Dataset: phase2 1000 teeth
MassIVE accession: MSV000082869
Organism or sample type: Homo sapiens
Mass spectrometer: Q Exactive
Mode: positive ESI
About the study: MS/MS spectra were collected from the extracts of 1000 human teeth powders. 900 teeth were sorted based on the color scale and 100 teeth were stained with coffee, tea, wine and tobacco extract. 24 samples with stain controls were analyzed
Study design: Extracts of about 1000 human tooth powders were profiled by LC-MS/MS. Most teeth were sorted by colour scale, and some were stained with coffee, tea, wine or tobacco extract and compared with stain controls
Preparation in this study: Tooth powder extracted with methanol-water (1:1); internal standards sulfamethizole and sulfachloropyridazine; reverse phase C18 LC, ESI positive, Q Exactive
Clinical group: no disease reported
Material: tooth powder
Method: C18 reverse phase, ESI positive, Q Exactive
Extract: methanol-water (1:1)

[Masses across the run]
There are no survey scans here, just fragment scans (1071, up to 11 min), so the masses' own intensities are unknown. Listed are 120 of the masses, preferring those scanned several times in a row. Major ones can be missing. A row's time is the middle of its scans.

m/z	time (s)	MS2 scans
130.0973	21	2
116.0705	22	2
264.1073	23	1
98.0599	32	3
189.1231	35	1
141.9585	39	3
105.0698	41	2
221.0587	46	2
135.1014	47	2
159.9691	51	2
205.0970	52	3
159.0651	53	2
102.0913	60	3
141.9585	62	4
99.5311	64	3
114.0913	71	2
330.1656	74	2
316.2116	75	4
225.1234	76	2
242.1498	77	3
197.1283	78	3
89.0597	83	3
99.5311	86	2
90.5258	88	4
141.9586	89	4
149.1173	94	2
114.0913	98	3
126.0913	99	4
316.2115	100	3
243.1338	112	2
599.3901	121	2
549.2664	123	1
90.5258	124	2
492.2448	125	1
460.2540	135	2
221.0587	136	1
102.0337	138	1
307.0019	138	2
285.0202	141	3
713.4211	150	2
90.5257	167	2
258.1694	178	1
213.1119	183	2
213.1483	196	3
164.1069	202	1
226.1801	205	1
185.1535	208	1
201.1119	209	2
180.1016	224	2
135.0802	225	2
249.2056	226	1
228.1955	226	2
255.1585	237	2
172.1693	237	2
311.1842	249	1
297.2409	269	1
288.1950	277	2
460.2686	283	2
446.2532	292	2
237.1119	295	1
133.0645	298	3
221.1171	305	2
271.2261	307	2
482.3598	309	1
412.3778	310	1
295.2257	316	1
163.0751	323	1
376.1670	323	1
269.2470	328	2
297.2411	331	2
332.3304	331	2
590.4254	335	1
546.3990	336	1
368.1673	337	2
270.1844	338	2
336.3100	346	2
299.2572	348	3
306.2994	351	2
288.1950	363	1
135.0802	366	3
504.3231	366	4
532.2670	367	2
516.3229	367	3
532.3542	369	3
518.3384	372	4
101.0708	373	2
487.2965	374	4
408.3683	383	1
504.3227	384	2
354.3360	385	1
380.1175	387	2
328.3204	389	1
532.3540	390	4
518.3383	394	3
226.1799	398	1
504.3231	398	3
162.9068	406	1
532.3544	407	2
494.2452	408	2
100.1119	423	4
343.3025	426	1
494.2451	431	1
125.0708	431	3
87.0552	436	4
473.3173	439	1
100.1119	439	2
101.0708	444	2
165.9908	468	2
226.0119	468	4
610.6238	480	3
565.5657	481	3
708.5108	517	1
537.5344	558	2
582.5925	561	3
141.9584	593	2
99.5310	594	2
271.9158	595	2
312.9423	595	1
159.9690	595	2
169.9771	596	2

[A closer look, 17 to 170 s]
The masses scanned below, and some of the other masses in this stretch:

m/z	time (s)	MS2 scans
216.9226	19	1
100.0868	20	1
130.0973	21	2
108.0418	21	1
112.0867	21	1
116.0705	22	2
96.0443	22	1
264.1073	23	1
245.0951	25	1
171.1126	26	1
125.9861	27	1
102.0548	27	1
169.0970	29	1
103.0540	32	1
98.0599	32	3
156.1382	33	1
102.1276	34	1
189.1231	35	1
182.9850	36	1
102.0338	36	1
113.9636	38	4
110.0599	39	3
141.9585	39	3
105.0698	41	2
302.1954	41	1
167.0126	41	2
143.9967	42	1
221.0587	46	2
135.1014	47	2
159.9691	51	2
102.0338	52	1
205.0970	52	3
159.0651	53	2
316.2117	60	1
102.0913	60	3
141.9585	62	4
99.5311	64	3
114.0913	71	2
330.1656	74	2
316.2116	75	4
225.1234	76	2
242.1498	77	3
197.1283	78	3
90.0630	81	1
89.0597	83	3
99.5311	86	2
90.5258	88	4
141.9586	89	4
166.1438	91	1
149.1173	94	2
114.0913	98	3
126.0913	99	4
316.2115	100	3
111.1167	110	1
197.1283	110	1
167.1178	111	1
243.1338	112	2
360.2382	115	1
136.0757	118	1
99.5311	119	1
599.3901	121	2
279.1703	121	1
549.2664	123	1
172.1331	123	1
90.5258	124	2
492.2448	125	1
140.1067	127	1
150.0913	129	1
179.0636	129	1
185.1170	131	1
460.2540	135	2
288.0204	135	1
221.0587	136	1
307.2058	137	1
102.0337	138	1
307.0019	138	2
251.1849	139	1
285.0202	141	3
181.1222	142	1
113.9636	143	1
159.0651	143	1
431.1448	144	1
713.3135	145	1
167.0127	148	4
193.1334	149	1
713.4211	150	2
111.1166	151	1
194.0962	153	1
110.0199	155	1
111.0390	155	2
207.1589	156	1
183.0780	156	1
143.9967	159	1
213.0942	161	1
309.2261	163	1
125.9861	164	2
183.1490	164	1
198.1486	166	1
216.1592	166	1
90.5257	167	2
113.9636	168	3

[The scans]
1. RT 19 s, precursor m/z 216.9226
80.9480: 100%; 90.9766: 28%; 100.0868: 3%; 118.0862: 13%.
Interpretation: Reads as salt cluster ion (C2O2ClF3Na3+).

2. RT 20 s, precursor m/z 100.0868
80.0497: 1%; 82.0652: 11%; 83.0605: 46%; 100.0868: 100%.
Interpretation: Likely formula C4H9N3 ([M+H]+, ion C4H10N3+). A better scan would help confirm this.
Peaks: m/z 83.0605 C4H7N2+ (NH3 lost); m/z 100.0868 precursor

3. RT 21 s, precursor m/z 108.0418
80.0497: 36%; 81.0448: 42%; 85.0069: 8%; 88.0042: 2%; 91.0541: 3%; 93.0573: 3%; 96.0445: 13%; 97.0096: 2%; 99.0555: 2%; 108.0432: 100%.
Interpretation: Formula: undetermined. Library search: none.

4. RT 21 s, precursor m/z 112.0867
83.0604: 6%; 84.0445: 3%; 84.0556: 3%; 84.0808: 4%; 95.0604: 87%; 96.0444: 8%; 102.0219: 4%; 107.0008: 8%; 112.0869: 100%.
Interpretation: Likely formula C5H9N3 ([M+H]+, ion C5H10N3+).
Peaks: m/z 83.0604 C4H7N2+ (CH3N lost); m/z 95.0604 C5H7N2+ (NH3 lost); m/z 112.0869 precursor
Candidates for C5H9N3 [M+H]+, with the chance of each: 0.06 5-imino-3,4-dihydro-2H-pyridin-6-amine, N=C1CCCN=C1N; 0.04 2,5-dihydropyrrole-1-carboximidamide, N=C(N)N1CC=CC1; 0.90 other

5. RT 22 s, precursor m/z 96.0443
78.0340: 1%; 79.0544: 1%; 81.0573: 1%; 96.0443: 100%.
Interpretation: Likely formula C5H5NO ([M+H]+, ion C5H6NO+).

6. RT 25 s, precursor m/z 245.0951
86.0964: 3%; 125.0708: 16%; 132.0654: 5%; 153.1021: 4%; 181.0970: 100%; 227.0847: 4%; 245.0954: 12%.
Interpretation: [M+H]+ of C10H16N2O3S; a weak lead is Cyclo(L-Pro-OMet), C[S+]([O-])CCC1NC(=O)C2CCCN2C1=O or something close to it.
Peaks: m/z 125.0708 C6H9N2O+; m/z 132.0654 C5H10NO3+; m/z 181.0970 C9H13N2O2+ (CH4OS lost); m/z 245.0954 precursor

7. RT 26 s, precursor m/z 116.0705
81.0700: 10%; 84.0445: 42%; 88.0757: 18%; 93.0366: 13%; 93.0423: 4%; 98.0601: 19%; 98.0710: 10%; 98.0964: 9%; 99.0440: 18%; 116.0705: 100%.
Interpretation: Likely formula C5H9NO2 ([M+H]+, ion C5H10NO2+).
Peaks: m/z 84.0445 C4H6NO+ (CH4O lost); m/z 88.0757 C4H10NO+ (CO lost); m/z 98.0601 C5H8NO+ (H2O lost); m/z 99.0440 C5H7O2+ (NH3 lost); m/z 116.0705 precursor

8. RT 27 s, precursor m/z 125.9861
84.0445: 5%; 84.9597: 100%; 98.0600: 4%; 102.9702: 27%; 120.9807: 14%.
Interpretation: Reads as calcium adduct ion (CaC3H4NO2+).

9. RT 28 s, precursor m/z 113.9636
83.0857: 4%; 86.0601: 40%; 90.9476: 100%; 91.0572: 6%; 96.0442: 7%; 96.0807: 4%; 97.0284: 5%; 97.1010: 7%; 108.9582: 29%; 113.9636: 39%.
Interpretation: Formula: undetermined. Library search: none.

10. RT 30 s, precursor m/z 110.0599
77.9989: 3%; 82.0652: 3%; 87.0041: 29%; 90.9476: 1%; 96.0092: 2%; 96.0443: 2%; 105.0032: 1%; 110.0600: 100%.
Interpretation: Ion formula probably C6H8NO+.

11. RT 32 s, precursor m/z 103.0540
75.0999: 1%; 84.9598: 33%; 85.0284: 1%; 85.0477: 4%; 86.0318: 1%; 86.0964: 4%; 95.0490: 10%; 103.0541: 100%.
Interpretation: Formula: undetermined. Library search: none.

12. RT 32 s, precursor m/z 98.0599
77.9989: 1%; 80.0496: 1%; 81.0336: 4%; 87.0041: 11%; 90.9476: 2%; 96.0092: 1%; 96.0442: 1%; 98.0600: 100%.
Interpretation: Likely formula C5H7NO ([M+H]+, ion C5H8NO+).

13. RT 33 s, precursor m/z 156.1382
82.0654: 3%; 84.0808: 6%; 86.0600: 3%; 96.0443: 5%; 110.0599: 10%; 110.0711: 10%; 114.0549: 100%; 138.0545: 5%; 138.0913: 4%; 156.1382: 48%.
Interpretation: Composition C9H18NO+; not identified further. A better scan would help confirm this. Much of the strong signal is not assigned to this ion.

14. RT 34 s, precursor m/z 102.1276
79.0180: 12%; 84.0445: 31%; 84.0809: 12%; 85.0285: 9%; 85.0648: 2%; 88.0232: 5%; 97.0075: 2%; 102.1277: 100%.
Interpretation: Ion formula probably C6H16N+.

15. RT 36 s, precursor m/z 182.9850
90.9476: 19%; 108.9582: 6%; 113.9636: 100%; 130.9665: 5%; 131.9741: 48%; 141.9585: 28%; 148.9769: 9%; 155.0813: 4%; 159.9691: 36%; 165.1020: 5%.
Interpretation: Reads as iron adduct ion (FeC5H7N2O2+).

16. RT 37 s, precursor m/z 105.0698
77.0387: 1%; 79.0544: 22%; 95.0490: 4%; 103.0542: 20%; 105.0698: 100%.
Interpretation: Composition C8H9+; not identified further.

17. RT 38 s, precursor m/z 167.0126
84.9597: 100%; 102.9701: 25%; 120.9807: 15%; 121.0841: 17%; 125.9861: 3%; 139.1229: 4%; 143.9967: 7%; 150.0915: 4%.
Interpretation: Likely inorganic or metal-containing ion.

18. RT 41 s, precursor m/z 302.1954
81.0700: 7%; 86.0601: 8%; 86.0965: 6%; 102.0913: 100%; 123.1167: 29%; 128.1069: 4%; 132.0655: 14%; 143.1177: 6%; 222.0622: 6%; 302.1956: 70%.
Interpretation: [M+H]+ of C15H27NO5; best candidate, uncertain: CC1(C)CC(OC(=O)CCC(=O)O)CC(C)(C)N1CCO.
Peaks: m/z 81.0700 C6H9+; m/z 86.0601 C4H8NO+; m/z 86.0965 C5H12N+; m/z 102.0913 C5H12NO+; m/z 123.1167 C9H15+; m/z 128.1069 C7H14NO+; m/z 132.0655 C5H10NO3+; m/z 302.1956 precursor
Candidates for C15H27NO5 [M+H]+, with the chance of each: 0.56 CC1(C)CC(OC(=O)CCC(=O)O)CC(C)(C)N1CCO; 0.07 CC1(C)CC(O)CC(C)(C)N1CCOC(=O)CCC(=O)O; 0.03 CCON1C(C)(C)CC(OC(=O)CCC(=O)O)CC1(C)C; 0.34 other

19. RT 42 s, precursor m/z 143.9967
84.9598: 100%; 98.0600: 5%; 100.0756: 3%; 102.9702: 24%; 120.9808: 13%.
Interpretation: Reads as calcium adduct ion (CaC3H6NO3+).

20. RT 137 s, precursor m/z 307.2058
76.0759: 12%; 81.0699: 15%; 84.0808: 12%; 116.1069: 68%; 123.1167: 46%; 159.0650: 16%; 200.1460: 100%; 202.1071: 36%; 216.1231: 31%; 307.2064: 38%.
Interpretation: Low-mass fragments fit 123.1167 C9H15+, 116.1069 C6H14NO+, 84.0808 C5H10N+, 81.0699 C6H9+, 76.0759 C3H10NO+. Formula: undetermined. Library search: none.

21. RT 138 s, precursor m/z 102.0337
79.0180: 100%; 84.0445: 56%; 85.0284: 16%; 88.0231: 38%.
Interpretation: Formula: undetermined. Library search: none.

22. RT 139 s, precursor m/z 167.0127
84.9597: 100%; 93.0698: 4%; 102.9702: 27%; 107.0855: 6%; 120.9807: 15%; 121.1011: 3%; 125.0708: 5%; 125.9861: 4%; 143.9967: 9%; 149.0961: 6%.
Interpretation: Likely inorganic or metal-containing ion.

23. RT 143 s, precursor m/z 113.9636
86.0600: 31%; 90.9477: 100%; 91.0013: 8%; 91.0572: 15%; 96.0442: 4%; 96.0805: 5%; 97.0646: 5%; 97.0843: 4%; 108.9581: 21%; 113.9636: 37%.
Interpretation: Formula: undetermined. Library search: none.

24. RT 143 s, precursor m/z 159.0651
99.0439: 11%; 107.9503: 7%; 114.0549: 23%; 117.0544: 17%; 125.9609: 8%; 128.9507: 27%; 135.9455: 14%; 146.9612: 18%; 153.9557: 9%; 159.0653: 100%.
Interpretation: Ion formula probably C7H11O4+. A better scan would help confirm this.

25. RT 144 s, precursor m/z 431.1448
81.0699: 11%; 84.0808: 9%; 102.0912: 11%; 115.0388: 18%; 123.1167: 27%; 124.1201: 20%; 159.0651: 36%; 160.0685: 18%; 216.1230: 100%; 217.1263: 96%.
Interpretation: Low-mass fragments fit 159.0651 C7H11O4+, 123.1167 C9H15+, 115.0388 C5H7O3+, 102.0912 C5H12NO+, 84.0808 C5H10N+, 81.0699 C6H9+. Formula: undetermined. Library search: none.

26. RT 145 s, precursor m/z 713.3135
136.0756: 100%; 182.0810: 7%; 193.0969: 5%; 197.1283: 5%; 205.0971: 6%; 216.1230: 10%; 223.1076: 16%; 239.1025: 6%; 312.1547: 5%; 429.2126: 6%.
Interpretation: Likely formula C34H44N6O11 ([M+H]+, ion C34H45N6O11+).
Peaks: m/z 136.0756 C8H10NO+; m/z 182.0810 C9H12NO3+; m/z 193.0969 C10H13N2O2+; m/z 197.1283 C10H17N2O2+; m/z 205.0971 C11H13N2O2+; m/z 216.1230 C10H18NO4+; m/z 223.1076 C11H15N2O3+; m/z 239.1025 C11H15N2O4+; m/z 312.1547 C14H22N3O5+
Candidates for C34H44N6O11 [M+H]+, with the chance of each: 0.14 CC(C)CC(NC(=O)C1CCC(=O)N1)C(=O)NC(CO)C(=O)NC(Cc1ccc(O)cc1)C(=O)NCC(=O)NC(Cc1ccc(O)cc1)C(=O)O (in silico); 0.04 CCC(C)C(NC(=O)C1CCC(=O)N1)C(=O)NC(CO)C(=O)NC(Cc1ccc(O)cc1)C(=O)NCC(=O)NC(Cc1ccc(O)cc1)C(=O)O (in silico); 0.82 other

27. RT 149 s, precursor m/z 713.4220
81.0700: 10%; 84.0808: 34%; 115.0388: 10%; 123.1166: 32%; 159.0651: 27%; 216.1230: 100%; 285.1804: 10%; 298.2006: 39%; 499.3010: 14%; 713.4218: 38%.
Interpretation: Ion formula probably C36H61N2O12+.
Peaks: m/z 81.0700 C6H9+; m/z 84.0808 C5H10N+; m/z 115.0388 C5H7O3+; m/z 123.1166 C9H15+; m/z 159.0651 C7H11O4+; m/z 216.1230 C10H18NO4+; m/z 285.1804 C14H25N2O4+; m/z 298.2006 C16H28NO4+; m/z 499.3010 C25H43N2O8+; m/z 713.4218 precursor

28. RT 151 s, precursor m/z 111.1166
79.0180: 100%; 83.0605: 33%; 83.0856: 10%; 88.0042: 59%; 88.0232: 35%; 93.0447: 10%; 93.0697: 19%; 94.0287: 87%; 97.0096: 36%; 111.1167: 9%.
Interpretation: Ion formula probably C8H15+. Possibly formed in the source. Much of the strong signal is not assigned to this ion.

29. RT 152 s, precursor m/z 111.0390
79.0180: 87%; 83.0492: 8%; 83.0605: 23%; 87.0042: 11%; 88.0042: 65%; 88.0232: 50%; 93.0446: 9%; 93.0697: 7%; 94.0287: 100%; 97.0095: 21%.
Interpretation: Formula: undetermined. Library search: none.

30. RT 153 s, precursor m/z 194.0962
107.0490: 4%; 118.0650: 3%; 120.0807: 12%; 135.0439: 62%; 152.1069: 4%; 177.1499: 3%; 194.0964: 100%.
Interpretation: Composition C14H12N+; not identified further. A better scan would help confirm this.

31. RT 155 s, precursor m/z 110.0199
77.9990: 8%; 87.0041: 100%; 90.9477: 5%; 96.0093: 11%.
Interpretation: Likely inorganic or metal-containing ion.

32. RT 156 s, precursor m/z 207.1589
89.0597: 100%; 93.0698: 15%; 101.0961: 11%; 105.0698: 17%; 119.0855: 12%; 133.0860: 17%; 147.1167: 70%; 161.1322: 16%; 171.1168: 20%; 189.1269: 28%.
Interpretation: [M+H]+ of C10H22O4; probably Triethylene glycol monobutyl ether, CCCCOCCOCCOCCO or a near isomer. Class: Organooxygen compounds.
Peaks: m/z 89.0597 C4H9O2+; m/z 93.0698 C7H9+; m/z 101.0961 C6H13O+; m/z 105.0698 C8H9+; m/z 119.0855 C9H11+; m/z 133.0860 C6H13O3+ (C4H10O lost)
Candidates for C10H22O4 [M+H]+, with the chance of each: 0.49 Triethylene glycol monobutyl ether, CCCCOCCOCCOCCO; 0.51 other

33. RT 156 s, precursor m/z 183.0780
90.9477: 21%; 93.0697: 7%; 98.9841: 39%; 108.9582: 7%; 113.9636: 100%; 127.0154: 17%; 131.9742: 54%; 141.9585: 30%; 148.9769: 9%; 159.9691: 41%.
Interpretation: Ion formula probably C6H16O4P+. A better scan would help confirm this. Much of the strong signal is not assigned to this ion.

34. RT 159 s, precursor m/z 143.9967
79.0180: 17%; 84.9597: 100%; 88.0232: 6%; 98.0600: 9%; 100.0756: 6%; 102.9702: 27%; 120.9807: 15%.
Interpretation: Reads as calcium adduct ion (CaC3H6NO3+).

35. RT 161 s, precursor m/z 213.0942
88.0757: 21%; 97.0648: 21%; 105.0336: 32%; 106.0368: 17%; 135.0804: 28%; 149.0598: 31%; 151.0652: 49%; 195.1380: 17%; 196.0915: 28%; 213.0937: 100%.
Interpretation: Low-mass fragments fit 135.0804 C9H11O+, 97.0648 C6H9O+, 88.0757 C4H10NO+. Formula: undetermined. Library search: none.

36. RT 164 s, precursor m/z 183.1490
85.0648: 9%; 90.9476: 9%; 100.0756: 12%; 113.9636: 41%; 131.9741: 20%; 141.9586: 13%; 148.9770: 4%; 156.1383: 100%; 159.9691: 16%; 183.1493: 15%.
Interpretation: Likely formula C10H18N2O ([M+H]+, ion C10H19N2O+). A better scan would help confirm this.
Peaks: m/z 85.0648 C5H9O+ (C5H10N2 lost); m/z 100.0756 C5H10NO+ (C5H9N lost); m/z 156.1383 C9H18NO+ (HCN lost); m/z 183.1493 precursor

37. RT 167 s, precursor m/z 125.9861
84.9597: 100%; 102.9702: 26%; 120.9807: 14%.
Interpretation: Reads as calcium adduct ion (CaC3H4NO2+).

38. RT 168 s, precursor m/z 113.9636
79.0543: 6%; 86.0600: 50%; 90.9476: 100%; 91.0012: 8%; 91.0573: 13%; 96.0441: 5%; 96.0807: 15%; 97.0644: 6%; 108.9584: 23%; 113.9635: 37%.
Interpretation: Formula: undetermined. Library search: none.

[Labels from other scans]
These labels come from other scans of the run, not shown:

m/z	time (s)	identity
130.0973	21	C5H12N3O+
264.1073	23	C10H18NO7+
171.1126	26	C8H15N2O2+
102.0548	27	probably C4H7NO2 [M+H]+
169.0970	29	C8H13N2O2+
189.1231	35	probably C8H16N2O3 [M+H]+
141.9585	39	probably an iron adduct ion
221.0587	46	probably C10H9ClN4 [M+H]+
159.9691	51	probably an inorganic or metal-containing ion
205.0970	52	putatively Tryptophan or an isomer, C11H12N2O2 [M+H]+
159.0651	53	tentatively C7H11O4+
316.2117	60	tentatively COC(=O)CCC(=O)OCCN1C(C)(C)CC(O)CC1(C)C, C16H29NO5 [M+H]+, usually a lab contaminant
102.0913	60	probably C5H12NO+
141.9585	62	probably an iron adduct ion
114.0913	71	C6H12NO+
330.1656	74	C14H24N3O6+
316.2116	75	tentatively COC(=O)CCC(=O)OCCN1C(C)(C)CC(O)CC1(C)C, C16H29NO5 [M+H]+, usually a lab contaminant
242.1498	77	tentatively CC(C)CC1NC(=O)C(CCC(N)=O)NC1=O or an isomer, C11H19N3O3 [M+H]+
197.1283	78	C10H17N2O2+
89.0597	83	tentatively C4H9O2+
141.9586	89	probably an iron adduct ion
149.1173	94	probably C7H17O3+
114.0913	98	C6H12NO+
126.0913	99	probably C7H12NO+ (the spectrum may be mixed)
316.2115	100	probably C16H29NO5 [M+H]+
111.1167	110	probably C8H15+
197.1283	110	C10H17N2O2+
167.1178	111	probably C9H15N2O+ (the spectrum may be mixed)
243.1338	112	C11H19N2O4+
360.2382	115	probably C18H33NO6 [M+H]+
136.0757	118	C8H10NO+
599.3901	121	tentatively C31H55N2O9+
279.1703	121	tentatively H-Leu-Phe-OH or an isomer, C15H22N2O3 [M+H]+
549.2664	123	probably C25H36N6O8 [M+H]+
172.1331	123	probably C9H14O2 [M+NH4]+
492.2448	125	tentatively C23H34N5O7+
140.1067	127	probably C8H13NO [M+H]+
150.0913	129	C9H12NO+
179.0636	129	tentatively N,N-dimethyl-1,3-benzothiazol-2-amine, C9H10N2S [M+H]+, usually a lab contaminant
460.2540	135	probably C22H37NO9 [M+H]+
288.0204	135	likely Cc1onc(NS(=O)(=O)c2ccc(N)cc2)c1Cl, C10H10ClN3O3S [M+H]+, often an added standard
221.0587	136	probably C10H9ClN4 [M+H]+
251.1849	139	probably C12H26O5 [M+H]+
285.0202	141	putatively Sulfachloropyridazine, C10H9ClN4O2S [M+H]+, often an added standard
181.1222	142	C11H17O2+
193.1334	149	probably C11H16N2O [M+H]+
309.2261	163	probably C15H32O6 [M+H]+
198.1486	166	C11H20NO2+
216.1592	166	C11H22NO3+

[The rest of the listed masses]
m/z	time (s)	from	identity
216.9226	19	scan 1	probably a salt cluster ion
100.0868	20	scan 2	probably C4H9N3 [M+H]+
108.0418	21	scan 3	unknown
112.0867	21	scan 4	probably C5H9N3 [M+H]+
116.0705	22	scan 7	probably C5H9NO2 [M+H]+
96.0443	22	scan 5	probably C5H5NO [M+H]+
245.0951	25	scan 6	tentatively Cyclo(L-Pro-OMet) or an isomer, C10H16N2O3S [M+H]+
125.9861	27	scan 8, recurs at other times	probably a calcium adduct ion (perhaps background, or a peak's tail)
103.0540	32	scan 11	unknown
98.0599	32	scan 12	probably C5H7NO [M+H]+
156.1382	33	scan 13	probably C9H18NO+ (the spectrum may be mixed)
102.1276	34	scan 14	tentatively C6H16N+
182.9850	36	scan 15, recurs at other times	probably an iron adduct ion (perhaps background, or a peak's tail)
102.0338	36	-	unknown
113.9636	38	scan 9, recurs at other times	unknown (perhaps background, or a peak's tail)
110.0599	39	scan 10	tentatively C6H8NO+
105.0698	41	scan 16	probably C8H9+
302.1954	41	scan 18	tentatively CC1(C)CC(OC(=O)CCC(=O)O)CC(C)(C)N1CCO, C15H27NO5 [M+H]+, usually a lab contaminant
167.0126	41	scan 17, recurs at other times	probably an inorganic or metal-containing ion (perhaps background, or a peak's tail)
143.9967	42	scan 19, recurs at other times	probably a calcium adduct ion (perhaps background, or a peak's tail)
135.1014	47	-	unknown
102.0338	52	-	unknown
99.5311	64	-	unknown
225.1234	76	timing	probably [M+H-NH3]+ of the molecule that gives 242.1498 (tentatively CC(C)CC1NC(=O)C(CCC(N)=O)NC1=O or an isomer)
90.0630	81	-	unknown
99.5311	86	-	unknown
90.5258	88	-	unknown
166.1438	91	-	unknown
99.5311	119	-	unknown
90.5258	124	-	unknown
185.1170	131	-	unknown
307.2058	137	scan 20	unknown
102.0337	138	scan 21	unknown
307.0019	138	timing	probably [M+Na]+ of the molecule that gives 285.0202 (putatively Sulfachloropyridazine), often an added standard
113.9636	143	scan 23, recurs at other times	unknown (perhaps background, or a peak's tail)
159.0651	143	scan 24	tentatively C7H11O4+
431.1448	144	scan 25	unknown
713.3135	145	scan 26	probably C34H44N6O11 [M+H]+
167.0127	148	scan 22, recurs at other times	probably an inorganic or metal-containing ion (perhaps background, or a peak's tail)
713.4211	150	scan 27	tentatively C36H61N2O12+
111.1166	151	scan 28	tentatively C8H15+ (the spectrum may be mixed)
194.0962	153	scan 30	probably C14H12N+
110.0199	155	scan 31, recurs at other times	probably an inorganic or metal-containing ion (perhaps background, or a peak's tail)
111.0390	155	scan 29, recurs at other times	unknown (perhaps background, or a peak's tail)
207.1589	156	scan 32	likely Triethylene glycol monobutyl ether or an isomer, C10H22O4 [M+H]+, usually a lab contaminant
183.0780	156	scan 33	tentatively C6H16O4P+ (the spectrum may be mixed)
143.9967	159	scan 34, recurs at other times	probably a calcium adduct ion (perhaps background, or a peak's tail)
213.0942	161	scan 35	unknown
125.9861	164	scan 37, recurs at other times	probably a calcium adduct ion (perhaps background, or a peak's tail)
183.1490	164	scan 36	probably C10H18N2O [M+H]+
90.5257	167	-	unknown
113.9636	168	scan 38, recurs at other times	unknown (perhaps background, or a peak's tail)

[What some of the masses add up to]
- At 77 s, 2 masses probably come from one molecule, tentatively CC(C)CC1NC(=O)C(CCC(N)=O)NC1=O or an isomer (C11H19N3O3): 242.1498 [M+H]+ and 225.1234 [M+H-NH3]+.
- At 141 s, 2 masses probably come from one molecule, putatively Sulfachloropyridazine (C10H9ClN4O2S), often an added standard: 285.0202 [M+H]+ and 307.0019 [M+Na]+.